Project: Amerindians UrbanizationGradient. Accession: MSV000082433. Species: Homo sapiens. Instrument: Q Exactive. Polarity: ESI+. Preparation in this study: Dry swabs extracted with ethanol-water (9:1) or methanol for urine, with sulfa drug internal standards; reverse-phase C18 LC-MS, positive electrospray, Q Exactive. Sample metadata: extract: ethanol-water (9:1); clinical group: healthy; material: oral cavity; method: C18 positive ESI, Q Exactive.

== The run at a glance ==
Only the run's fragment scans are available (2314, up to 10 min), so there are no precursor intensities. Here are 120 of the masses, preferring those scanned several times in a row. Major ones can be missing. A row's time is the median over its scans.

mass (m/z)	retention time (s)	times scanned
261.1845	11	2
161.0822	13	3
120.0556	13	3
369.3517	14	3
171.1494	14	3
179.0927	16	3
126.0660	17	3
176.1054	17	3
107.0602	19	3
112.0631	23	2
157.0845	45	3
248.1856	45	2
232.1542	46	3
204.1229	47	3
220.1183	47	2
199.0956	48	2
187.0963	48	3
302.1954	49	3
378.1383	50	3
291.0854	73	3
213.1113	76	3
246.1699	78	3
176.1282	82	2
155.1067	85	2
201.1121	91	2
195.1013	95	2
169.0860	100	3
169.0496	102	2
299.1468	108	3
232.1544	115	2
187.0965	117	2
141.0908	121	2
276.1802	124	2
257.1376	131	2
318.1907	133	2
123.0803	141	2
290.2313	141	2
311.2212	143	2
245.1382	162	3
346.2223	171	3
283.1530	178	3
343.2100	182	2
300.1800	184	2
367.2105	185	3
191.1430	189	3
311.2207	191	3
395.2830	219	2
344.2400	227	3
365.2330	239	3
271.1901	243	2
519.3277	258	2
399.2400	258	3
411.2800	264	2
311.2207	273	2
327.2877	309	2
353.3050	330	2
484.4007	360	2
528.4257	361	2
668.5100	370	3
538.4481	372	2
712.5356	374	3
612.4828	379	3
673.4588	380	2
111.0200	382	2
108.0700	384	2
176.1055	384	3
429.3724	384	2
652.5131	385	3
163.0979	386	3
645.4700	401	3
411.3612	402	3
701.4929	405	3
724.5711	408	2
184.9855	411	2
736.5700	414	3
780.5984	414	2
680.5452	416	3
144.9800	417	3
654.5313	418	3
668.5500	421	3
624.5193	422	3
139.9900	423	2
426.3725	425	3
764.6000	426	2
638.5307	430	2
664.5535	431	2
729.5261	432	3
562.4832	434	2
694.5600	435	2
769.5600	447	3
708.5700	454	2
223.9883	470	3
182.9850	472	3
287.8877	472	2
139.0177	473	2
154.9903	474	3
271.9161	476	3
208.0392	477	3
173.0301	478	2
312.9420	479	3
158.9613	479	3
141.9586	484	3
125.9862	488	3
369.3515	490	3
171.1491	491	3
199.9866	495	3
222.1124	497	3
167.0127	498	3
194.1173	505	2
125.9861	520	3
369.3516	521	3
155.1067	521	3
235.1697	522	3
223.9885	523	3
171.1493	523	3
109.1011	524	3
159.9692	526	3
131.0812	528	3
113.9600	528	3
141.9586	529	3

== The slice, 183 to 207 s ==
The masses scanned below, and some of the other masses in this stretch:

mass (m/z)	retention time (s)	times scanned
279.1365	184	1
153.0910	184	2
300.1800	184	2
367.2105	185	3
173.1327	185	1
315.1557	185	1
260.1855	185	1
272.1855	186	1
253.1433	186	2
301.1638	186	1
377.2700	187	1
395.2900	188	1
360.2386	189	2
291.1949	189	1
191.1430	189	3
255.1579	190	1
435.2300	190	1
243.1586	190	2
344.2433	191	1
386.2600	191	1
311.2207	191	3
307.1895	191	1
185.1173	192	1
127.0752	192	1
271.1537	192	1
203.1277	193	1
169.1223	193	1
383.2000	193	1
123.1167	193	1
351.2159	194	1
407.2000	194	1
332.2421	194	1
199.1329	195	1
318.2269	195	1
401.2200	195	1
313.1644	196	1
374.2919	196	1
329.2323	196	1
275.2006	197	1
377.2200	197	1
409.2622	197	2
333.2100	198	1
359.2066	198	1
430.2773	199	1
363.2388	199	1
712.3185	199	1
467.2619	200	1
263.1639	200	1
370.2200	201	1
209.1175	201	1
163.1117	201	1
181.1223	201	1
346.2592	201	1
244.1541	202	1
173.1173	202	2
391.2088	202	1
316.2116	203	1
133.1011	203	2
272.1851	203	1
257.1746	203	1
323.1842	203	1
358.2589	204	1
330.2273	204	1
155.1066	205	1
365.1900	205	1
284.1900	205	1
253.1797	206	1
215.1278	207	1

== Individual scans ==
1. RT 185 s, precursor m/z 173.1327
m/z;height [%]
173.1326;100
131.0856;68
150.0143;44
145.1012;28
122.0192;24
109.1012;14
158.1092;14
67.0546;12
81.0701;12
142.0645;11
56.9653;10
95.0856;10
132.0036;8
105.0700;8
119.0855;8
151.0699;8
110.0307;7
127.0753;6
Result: The ion is C13H17+.
Chance of each structure: 4,6,7-trimethyl-1,2,3,4-tetrahydronaphthalen-1-ol, Cc1cc2c(cc1C)C(O)CCC2C as [M+H-H2O]+ (0.09); 2,2,4,7-tetramethyl-1,3-dihydroinden-1-ol, Cc1ccc(C)c2c1CC(C)(C)C2O as [M+H-H2O]+ (0.04); 1,1,6-Trimethyl-1,2-dihydronaphthalene, Cc1ccc2c(c1)C=CCC2(C)C as [M+H]+ (0.03); other (0.84)
Fragment ions: 67.0546 = C5H7+; 81.0701 = C6H9+ loss of C7H8; 95.0856 = C7H11+ loss of C6H6; 105.0700 = C8H9+ loss of C5H8; 109.1012 = C8H13+ loss of C5H4; 119.0855 = C9H11+ loss of C4H6; 131.0856 = C10H11+ loss of C3H6; 145.1012 = C11H13+ loss of C2H4; 158.1092 = C12H14+•; 173.1326 = precursor

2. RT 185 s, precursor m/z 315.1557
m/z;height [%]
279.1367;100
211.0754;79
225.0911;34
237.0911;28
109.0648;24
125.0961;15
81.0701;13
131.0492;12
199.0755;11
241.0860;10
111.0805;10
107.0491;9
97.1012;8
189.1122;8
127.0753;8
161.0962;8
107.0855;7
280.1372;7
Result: The ion is C17H24NaO4+. Another ion of the same compound would help confirm this.
Fragment ions: 81.0701 = C6H9+; 97.1012 = C7H13+; 107.0491 = C7H7O+; 107.0855 = C8H11+; 109.0648 = C7H9O+; 111.0805 = C7H11O+; 127.0753 = C7H11O2+; 131.0492 = C9H7O+; 161.0962 = C11H13O+; 189.1122 = C9H17O4+

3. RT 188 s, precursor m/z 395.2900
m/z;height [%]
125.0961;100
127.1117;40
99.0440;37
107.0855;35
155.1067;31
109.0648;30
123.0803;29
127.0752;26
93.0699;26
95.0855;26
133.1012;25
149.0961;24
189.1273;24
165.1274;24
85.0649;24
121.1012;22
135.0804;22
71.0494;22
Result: Ion C22H39N2O4+, likely [M+H]+ of C22H38N2O4; structure open. A better scan would help confirm this.
Fragment ions: 71.0494 = C4H7O+; 85.0649 = C5H9O+; 93.0699 = C7H9+; 95.0855 = C7H11+; 99.0440 = C5H7O2+; 107.0855 = C8H11+; 109.0648 = C7H9O+; 127.0752 = C7H11O2+; 127.1117 = C8H15O+; 155.1067 = C9H15O2+; 165.1274 = C11H17O+; 189.1273 = C13H17O+

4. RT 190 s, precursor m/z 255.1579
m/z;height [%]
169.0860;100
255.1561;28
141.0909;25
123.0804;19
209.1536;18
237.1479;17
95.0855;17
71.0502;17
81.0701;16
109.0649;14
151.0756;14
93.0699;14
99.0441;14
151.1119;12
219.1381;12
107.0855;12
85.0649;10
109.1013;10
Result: Ion C14H23O4+, likely [M+H]+ of C14H22O4; structure open.
Fragment ions: 81.0701 = C6H9+; 85.0649 = C5H9O+; 93.0699 = C7H9+; 95.0855 = C7H11+; 99.0441 = C5H7O2+; 107.0855 = C8H11+; 109.0649 = C7H9O+; 109.1013 = C8H13+; 141.0909 = C8H13O2+; 151.0756 = C9H11O2+; 169.0860 = C9H13O3+ loss of C5H10O; 209.1536 = C13H21O2+ loss of CH2O2; 219.1381 = C14H19O2+ loss of 2 H2O; 237.1479 = C14H21O3+ loss of H2O; 255.1561 = precursor

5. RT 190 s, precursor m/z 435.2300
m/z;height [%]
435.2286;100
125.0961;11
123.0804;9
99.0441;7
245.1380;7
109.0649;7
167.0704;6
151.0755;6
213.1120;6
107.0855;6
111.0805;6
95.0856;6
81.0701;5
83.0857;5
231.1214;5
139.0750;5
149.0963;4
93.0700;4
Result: Small ions: 111.0805 C7H11O+, 109.0649 C7H9O+, 107.0855 C8H11+, 95.0856 C7H11+, 93.0700 C7H9+, 83.0857 C6H11+, 81.0701 C6H9+. Ranked ion formulas (unconfirmed): C24H36O5P+, score 0.41; C23H35N2O4S+, score 0.22. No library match.

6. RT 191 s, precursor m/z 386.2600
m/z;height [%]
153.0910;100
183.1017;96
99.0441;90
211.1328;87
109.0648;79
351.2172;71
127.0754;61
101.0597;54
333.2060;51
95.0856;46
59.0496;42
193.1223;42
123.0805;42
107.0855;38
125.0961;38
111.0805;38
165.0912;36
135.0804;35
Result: Small ions: 107.0855 C8H11+, 95.0856 C7H11+, 59.0496 C3H7O+. No formula scored well. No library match.

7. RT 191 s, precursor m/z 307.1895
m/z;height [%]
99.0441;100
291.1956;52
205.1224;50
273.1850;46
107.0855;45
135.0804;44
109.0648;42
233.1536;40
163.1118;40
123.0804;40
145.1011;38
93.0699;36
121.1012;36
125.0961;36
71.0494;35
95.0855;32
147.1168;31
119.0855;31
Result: The ion is C18H27O4+. A better scan would help confirm this.
Fragment ions: 71.0494 = C4H7O+; 93.0699 = C7H9+; 95.0855 = C7H11+; 99.0441 = C5H7O2+; 107.0855 = C8H11+; 109.0648 = C7H9O+; 119.0855 = C9H11+; 145.1011 = C11H13+; 147.1168 = C11H15+; 163.1118 = C11H15O+; 205.1224 = C13H17O2+; 233.1536 = C15H21O2+ loss of C3H6O2

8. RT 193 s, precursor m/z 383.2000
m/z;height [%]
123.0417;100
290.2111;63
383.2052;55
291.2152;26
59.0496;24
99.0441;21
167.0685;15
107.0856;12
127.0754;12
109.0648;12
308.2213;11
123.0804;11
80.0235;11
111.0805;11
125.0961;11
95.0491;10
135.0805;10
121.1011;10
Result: Small ions: 107.0856 C8H11+, 80.0235 C3H2N3+, 59.0496 C3H7O+. No formula scored well. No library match.

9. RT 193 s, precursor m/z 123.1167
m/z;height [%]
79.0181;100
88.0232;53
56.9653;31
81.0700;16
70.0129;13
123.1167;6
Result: Best ion formula, uncertain: C9H15+. Much of the strong signal is not assigned to this ion.

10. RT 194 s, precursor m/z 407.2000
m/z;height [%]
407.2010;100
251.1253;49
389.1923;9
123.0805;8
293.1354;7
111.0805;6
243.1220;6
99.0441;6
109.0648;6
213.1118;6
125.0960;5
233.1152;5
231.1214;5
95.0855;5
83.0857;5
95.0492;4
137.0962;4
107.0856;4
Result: Small ions: 137.0962 C9H13O+, 107.0856 C8H11+, 95.0855 C7H11+, 83.0857 C6H11+. Ranked ion formulas (unconfirmed): C17H31N2O9+, score 0.19. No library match.

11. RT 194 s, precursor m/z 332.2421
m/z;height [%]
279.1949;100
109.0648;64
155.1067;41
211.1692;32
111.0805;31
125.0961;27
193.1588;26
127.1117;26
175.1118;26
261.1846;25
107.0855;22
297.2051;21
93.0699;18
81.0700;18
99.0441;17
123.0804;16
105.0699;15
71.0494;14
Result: Ion C17H34NO5+, likely [M+NH4]+ of C17H30O5; structure open.
Fragment ions: 71.0494 = C4H7O+; 81.0700 = C6H9+; 93.0699 = C7H9+; 99.0441 = C5H7O2+; 105.0699 = C8H9+; 107.0855 = C8H11+; 109.0648 = C7H9O+; 111.0805 = C7H11O+; 127.1117 = C8H15O+; 155.1067 = C9H15O2+; 175.1118 = C12H15O+; 211.1692 = C13H23O2+; 261.1846 = C17H25O2+; 279.1949 = C17H27O3+ loss of 2 H2O + NH3; 297.2051 = C17H29O4+ loss of H2O + NH3

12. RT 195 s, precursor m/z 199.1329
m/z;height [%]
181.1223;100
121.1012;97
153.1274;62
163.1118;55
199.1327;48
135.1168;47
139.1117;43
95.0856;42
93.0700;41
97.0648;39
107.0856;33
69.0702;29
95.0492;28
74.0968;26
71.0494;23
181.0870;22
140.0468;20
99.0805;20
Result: Ion C11H19O3+, likely [M+H]+ of C11H18O3; structure open.
Fragment ions: 69.0702 = C5H9+; 71.0494 = C4H7O+; 93.0700 = C7H9+; 95.0492 = C6H7O+; 95.0856 = C7H11+; 97.0648 = C6H9O+; 99.0805 = C6H11O+; 107.0856 = C8H11+ loss of C3H8O3; 135.1168 = C10H15+ loss of CH2O2 + H2O; 139.1117 = C9H15O+ loss of C2H4O2; 153.1274 = C10H17O+ loss of CH2O2; 163.1118 = C11H15O+ loss of 2 H2O; 181.1223 = C11H17O2+ loss of H2O; 199.1327 = precursor

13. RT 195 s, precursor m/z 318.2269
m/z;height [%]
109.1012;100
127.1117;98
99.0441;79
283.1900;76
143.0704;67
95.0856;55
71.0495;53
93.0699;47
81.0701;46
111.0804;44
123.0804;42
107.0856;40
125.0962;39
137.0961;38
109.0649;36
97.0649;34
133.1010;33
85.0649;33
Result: Ion C16H32NO5+, likely [M+NH4]+ of C16H28O5; structure open.
Fragment ions: 71.0495 = C4H7O+; 81.0701 = C6H9+; 85.0649 = C5H9O+; 93.0699 = C7H9+; 95.0856 = C7H11+; 97.0649 = C6H9O+; 99.0441 = C5H7O2+; 107.0856 = C8H11+; 109.0649 = C7H9O+; 109.1012 = C8H13+; 111.0804 = C7H11O+; 127.1117 = C8H15O+; 137.0961 = C9H13O+; 143.0704 = C7H11O3+; 283.1900 = C16H27O4+ loss of H2O + NH3

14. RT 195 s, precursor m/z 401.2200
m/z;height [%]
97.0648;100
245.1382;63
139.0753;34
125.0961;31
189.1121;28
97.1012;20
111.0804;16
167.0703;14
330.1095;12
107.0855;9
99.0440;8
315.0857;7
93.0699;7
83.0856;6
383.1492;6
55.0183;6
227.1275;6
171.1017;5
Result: Small ions: 107.0855 C8H11+, 97.1012 C7H13+, 93.0699 C7H9+, 83.0856 C6H11+, 55.0183 C3H3O+. No formula scored well. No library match.

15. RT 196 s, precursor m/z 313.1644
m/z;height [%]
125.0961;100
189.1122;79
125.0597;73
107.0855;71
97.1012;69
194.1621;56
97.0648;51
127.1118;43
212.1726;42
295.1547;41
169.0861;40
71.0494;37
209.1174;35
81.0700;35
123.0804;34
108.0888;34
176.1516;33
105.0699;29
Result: Best ion formula, uncertain: C16H25O6+.
Fragment ions: 71.0494 = C4H7O+; 81.0700 = C6H9+; 97.0648 = C6H9O+; 97.1012 = C7H13+; 105.0699 = C8H9+; 107.0855 = C8H11+; 125.0597 = C7H9O2+; 127.1118 = C8H15O+; 169.0861 = C9H13O3+; 189.1122 = C9H17O4+; 209.1174 = C12H17O3+; 295.1547 = C16H23O5+ loss of H2O

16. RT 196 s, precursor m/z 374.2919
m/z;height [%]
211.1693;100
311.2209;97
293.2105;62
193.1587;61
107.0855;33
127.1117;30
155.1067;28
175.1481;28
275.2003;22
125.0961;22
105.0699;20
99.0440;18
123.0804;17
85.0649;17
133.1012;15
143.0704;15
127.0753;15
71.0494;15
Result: Small ions: 143.0704 C7H11O3+, 107.0855 C8H11+, 105.0699 C8H9+, 85.0649 C5H9O+, 71.0494 C4H7O+. Ranked ion formulas (unconfirmed): C20H40NO5+, score 0.43. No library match.

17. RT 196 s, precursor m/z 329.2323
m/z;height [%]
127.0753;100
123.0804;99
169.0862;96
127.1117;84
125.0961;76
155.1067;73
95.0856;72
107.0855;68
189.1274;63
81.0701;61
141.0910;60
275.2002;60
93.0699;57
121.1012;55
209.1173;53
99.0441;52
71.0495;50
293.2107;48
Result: Ion C18H33O5+, likely [M+H]+ of C18H32O5; structure open.
Fragment ions: 71.0495 = C4H7O+; 81.0701 = C6H9+; 93.0699 = C7H9+; 95.0856 = C7H11+; 99.0441 = C5H7O2+; 107.0855 = C8H11+; 127.0753 = C7H11O2+; 127.1117 = C8H15O+; 141.0910 = C8H13O2+; 155.1067 = C9H15O2+; 169.0862 = C9H13O3+; 275.2002 = C18H27O2+ loss of 3 H2O; 293.2107 = C18H29O3+ loss of 2 H2O

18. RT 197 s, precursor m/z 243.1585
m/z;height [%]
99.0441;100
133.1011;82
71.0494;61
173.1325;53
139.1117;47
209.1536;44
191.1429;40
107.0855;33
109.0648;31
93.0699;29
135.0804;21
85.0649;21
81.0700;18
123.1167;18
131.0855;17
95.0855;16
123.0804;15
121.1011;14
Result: Ion C13H23O4+, likely [M+H]+ of C13H22O4; structure open.
Fragment ions: 71.0494 = C4H7O+; 81.0700 = C6H9+; 85.0649 = C5H9O+; 93.0699 = C7H9+; 95.0855 = C7H11+; 99.0441 = C5H7O2+; 107.0855 = C8H11+; 109.0648 = C7H9O+; 123.1167 = C9H15+; 131.0855 = C10H11+; 139.1117 = C9H15O+

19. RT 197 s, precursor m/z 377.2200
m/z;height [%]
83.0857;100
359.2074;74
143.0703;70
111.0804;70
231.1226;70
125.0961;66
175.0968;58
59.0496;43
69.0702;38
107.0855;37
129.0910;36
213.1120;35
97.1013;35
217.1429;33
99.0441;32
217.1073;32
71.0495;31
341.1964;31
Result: Small ions: 107.0855 C8H11+, 97.1013 C7H13+, 83.0857 C6H11+, 71.0495 C4H7O+, 69.0702 C5H9+, 59.0496 C3H7O+. Ranked ion formulas (unconfirmed): C19H29N4O4+, score 0.11. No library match.

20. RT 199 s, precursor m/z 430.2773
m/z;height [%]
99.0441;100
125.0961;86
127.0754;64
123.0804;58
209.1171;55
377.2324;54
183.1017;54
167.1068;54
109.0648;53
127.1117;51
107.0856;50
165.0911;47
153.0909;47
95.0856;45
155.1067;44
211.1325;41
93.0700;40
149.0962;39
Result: Ion C22H40NO7+, likely [M+NH4]+ of C22H36O7; structure open.
Fragment ions: 93.0700 = C7H9+; 95.0856 = C7H11+; 99.0441 = C5H7O2+; 107.0856 = C8H11+; 109.0648 = C7H9O+; 127.0754 = C7H11O2+; 127.1117 = C8H15O+; 155.1067 = C9H15O2+; 165.0911 = C10H13O2+; 167.1068 = C10H15O2+; 183.1017 = C10H15O3+; 209.1171 = C12H17O3+; 211.1325 = C12H19O3+; 377.2324 = C22H33O5+ loss of 2 H2O + NH3

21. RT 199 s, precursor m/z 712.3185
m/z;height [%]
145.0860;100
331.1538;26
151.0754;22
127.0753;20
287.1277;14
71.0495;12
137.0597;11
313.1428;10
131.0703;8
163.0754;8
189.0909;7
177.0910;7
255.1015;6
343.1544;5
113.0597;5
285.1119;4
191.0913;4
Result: Best ion formula, uncertain: C34H50NO15+.
Fragment ions: 71.0495 = C4H7O+; 113.0597 = C6H9O2+; 127.0753 = C7H11O2+; 131.0703 = C6H11O3+; 137.0597 = C8H9O2+; 145.0860 = C7H13O3+; 151.0754 = C9H11O2+; 163.0754 = C10H11O2+; 177.0910 = C11H13O2+; 189.0909 = C12H13O2+; 191.0913 = C8H15O5+; 255.1015 = C16H15O3+; 285.1119 = C17H17O4+; 287.1277 = C17H19O4+; 313.1428 = C19H21O4+; 331.1538 = C19H23O5+; 343.1544 = C20H23O5+

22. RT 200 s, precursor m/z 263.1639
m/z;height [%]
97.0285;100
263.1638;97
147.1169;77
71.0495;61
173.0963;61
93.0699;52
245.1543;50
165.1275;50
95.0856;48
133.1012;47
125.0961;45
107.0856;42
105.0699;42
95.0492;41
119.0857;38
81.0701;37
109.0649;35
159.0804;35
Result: The ion is C16H23O3+.
Fragment ions: 71.0495 = C4H7O+; 81.0701 = C6H9+; 93.0699 = C7H9+; 95.0492 = C6H7O+; 95.0856 = C7H11+; 97.0285 = C5H5O2+; 105.0699 = C8H9+; 107.0856 = C8H11+; 109.0649 = C7H9O+; 119.0857 = C9H11+; 147.1169 = C11H15+; 159.0804 = C11H11O+; 165.1275 = C11H17O+ loss of C5H6O2; 173.0963 = C12H13O+ loss of C4H10O2; 245.1543 = C16H21O2+ loss of H2O; 263.1638 = precursor

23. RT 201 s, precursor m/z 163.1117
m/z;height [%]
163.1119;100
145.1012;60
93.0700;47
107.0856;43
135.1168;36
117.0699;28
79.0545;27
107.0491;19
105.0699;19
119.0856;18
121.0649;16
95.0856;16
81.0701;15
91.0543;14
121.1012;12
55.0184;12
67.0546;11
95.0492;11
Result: The ion is C11H15O+.
Fragment ions: 55.0184 = C3H3O+; 67.0546 = C5H7+ loss of C6H8O; 79.0545 = C6H7+ loss of C5H8O; 81.0701 = C6H9+ loss of C5H6O; 91.0543 = C7H7+ loss of C4H8O; 93.0700 = C7H9+ loss of C4H6O; 95.0492 = C6H7O+ loss of C5H8; 95.0856 = C7H11+ loss of C4H4O; 105.0699 = C8H9+ loss of C3H6O; 107.0491 = C7H7O+ loss of C4H8; 107.0856 = C8H11+ loss of C3H4O; 117.0699 = C9H9+ loss of C2H6O; 119.0856 = C9H11+ loss of C2H4O; 121.0649 = C8H9O+ loss of C3H6; 135.1168 = C10H15+ loss of CO; 145.1012 = C11H13+ loss of H2O; 163.1119 = precursor

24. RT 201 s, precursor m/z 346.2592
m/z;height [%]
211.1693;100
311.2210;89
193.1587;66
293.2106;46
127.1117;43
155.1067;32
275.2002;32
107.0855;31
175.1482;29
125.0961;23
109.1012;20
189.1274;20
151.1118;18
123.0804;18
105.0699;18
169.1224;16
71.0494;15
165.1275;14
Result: Elutes with scan 17, and together they fit one molecule, C18H32O5, as [M+H]+ there and [M+NH4]+ here. So this ion is probably C18H36NO5+.
Fragment ions: 71.0494 = C4H7O+; 105.0699 = C8H9+; 107.0855 = C8H11+; 109.1012 = C8H13+; 127.1117 = C8H15O+; 155.1067 = C9H15O2+; 165.1275 = C11H17O+; 169.1224 = C10H17O2+; 175.1482 = C13H19+; 189.1274 = C13H17O+; 211.1693 = C13H23O2+; 275.2002 = C18H27O2+; 293.2106 = C18H29O3+ loss of 2 H2O + NH3; 311.2210 = C18H31O4+ loss of H2O + NH3

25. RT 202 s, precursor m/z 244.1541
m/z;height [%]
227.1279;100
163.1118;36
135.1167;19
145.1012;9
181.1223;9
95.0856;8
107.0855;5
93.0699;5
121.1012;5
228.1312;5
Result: The ion is C12H22NO4+.
Fragment ions: 93.0699 = C7H9+; 95.0856 = C7H11+; 107.0855 = C8H11+; 135.1167 = C10H15+; 145.1012 = C11H13+; 163.1118 = C11H15O+; 181.1223 = C11H17O2+ loss of CH5NO2; 227.1279 = C12H19O4+ loss of NH3

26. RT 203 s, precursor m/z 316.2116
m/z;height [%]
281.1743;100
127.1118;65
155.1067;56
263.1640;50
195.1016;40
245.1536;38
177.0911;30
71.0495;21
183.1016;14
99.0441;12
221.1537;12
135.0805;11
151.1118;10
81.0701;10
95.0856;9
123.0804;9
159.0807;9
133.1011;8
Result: Ion C16H30NO5+, likely [M+NH4]+ of C16H26O5; structure open.
Fragment ions: 71.0495 = C4H7O+; 81.0701 = C6H9+; 95.0856 = C7H11+; 99.0441 = C5H7O2+; 127.1118 = C8H15O+; 155.1067 = C9H15O2+; 159.0807 = C11H11O+; 183.1016 = C10H15O3+; 221.1537 = C14H21O2+; 245.1536 = C16H21O2+; 263.1640 = C16H23O3+ loss of 2 H2O + NH3; 281.1743 = C16H25O4+ loss of H2O + NH3

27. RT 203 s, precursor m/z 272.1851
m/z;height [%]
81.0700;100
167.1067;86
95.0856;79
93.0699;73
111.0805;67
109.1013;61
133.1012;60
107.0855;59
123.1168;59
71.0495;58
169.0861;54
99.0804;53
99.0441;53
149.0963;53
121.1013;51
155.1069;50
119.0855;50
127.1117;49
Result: Best ion formula, uncertain: C14H26NO4+.
Fragment ions: 71.0495 = C4H7O+; 81.0700 = C6H9+; 93.0699 = C7H9+; 95.0856 = C7H11+; 99.0441 = C5H7O2+; 99.0804 = C6H11O+; 107.0855 = C8H11+; 109.1013 = C8H13+; 111.0805 = C7H11O+; 119.0855 = C9H11+; 123.1168 = C9H15+; 127.1117 = C8H15O+; 155.1069 = C9H15O2+; 167.1067 = C10H15O2+; 169.0861 = C9H13O3+

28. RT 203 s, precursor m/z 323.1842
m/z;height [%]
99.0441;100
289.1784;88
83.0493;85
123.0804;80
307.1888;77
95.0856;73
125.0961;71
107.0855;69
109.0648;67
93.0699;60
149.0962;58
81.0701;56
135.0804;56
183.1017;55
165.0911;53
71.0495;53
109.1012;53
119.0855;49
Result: The ion is C18H27O5+. Another ion of the same compound would help confirm this.
Fragment ions: 71.0495 = C4H7O+; 81.0701 = C6H9+; 83.0493 = C5H7O+; 93.0699 = C7H9+; 95.0856 = C7H11+; 99.0441 = C5H7O2+; 107.0855 = C8H11+; 109.0648 = C7H9O+; 109.1012 = C8H13+; 119.0855 = C9H11+; 165.0911 = C10H13O2+; 183.1017 = C10H15O3+

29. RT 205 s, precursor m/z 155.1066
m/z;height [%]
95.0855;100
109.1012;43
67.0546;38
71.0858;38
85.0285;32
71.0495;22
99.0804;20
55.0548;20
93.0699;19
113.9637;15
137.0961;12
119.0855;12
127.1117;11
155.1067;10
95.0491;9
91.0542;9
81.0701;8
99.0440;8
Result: The ion is C9H15O2+.
Fragment ions: 55.0548 = C4H7+; 67.0546 = C5H7+ loss of C4H8O2; 71.0495 = C4H7O+ loss of C5H8O; 71.0858 = C5H11+ loss of C4H4O2; 81.0701 = C6H9+ loss of C3H6O2; 85.0285 = C4H5O2+ loss of C5H10; 91.0542 = C7H7+; 93.0699 = C7H9+ loss of C2H6O2; 95.0491 = C6H7O+ loss of C3H8O; 95.0855 = C7H11+ loss of C2H4O2; 99.0440 = C5H7O2+ loss of C4H8; 99.0804 = C6H11O+ loss of C3H4O; 109.1012 = C8H13+ loss of CH2O2; 119.0855 = C9H11+ loss of 2 H2O; 127.1117 = C8H15O+ loss of CO; 137.0961 = C9H13O+ loss of H2O; 155.1067 = precursor

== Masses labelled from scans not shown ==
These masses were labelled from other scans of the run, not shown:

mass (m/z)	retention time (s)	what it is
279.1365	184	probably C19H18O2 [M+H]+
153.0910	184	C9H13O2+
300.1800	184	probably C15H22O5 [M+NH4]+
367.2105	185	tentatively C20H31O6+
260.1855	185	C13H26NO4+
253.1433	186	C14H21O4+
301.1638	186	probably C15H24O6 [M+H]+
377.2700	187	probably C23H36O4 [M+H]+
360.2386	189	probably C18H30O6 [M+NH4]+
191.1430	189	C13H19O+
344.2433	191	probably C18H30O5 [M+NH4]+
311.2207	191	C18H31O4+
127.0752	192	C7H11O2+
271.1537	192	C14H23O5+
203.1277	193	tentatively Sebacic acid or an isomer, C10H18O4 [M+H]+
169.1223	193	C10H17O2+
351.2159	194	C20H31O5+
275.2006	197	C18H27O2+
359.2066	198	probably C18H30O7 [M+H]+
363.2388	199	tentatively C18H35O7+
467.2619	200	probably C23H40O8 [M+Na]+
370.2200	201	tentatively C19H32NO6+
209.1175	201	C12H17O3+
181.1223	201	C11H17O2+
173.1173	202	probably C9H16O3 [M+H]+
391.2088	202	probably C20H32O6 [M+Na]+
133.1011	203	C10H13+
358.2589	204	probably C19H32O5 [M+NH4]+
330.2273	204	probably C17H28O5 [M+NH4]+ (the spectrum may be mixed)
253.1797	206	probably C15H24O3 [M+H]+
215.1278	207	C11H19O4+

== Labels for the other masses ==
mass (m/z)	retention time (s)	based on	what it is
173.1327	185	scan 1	C13H17+
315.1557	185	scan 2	probably C17H24NaO4+
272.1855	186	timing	probably [M+NH4]+ of the molecule that gives 255.1579 (C14H22O4)
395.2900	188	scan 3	probably C22H38N2O4 [M+H]+
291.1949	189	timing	probably [M+H-2H2O]+ of the molecule that gives 344.2433 (C18H30O5)
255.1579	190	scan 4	probably C14H22O4 [M+H]+
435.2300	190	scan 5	unknown
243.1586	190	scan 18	probably C13H22O4 [M+H]+
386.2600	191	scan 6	unknown
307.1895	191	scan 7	probably C18H27O4+
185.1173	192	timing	probably [M+H-H2O]+ of the molecule that gives 203.1277 (tentatively Sebacic acid or an isomer)
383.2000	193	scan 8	unknown
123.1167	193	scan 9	tentatively C9H15+ (the spectrum may be mixed)
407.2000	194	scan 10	unknown
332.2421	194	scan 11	probably C17H30O5 [M+NH4]+
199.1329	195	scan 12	probably C11H18O3 [M+H]+
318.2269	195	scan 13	probably C16H28O5 [M+NH4]+
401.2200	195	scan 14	unknown
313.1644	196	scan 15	tentatively C16H25O6+
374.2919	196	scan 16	unknown
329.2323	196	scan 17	probably C18H32O5 [M+H]+
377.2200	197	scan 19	unknown
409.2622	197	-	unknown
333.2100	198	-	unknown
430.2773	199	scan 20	probably C22H36O7 [M+NH4]+
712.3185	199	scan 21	tentatively C34H50NO15+
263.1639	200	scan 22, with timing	probably [M+H-2H2O]+ of the molecule that gives 316.2116 (C16H26O5)
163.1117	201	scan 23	C11H15O+
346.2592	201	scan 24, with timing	probably [M+NH4]+ of the molecule that gives 329.2323 (C18H32O5)
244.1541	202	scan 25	C12H22NO4+
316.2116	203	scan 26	probably C16H26O5 [M+NH4]+
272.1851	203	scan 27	tentatively C14H26NO4+
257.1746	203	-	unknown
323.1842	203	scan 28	probably C18H27O5+
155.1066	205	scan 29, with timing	probably [M+H-H2O]+ of the molecule that gives 173.1173 (C9H16O3)
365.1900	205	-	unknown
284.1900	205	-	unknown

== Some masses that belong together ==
- At 190 s, 2 masses probably come from one molecule, C14H22O4: 255.1579 [M+H]+ and 272.1855 [M+NH4]+.
- At 191 s, 2 masses probably come from one molecule, C18H30O5: 344.2433 [M+NH4]+ and 291.1949 [M+H-2H2O]+.
- At 193 s, 2 masses probably come from one molecule, tentatively Sebacic acid or an isomer (C10H18O4): 203.1277 [M+H]+ and 185.1173 [M+H-H2O]+.
- At 196 s, 2 masses probably come from one molecule, C18H32O5: 329.2323 [M+H]+ and 346.2592 [M+NH4]+.
- At 202 s, 2 masses probably come from one molecule, C9H16O3: 173.1173 [M+H]+ and 155.1066 [M+H-H2O]+.
- At 203 s, 2 masses probably come from one molecule, C16H26O5: 316.2116 [M+NH4]+ and 263.1639 [M+H-2H2O]+.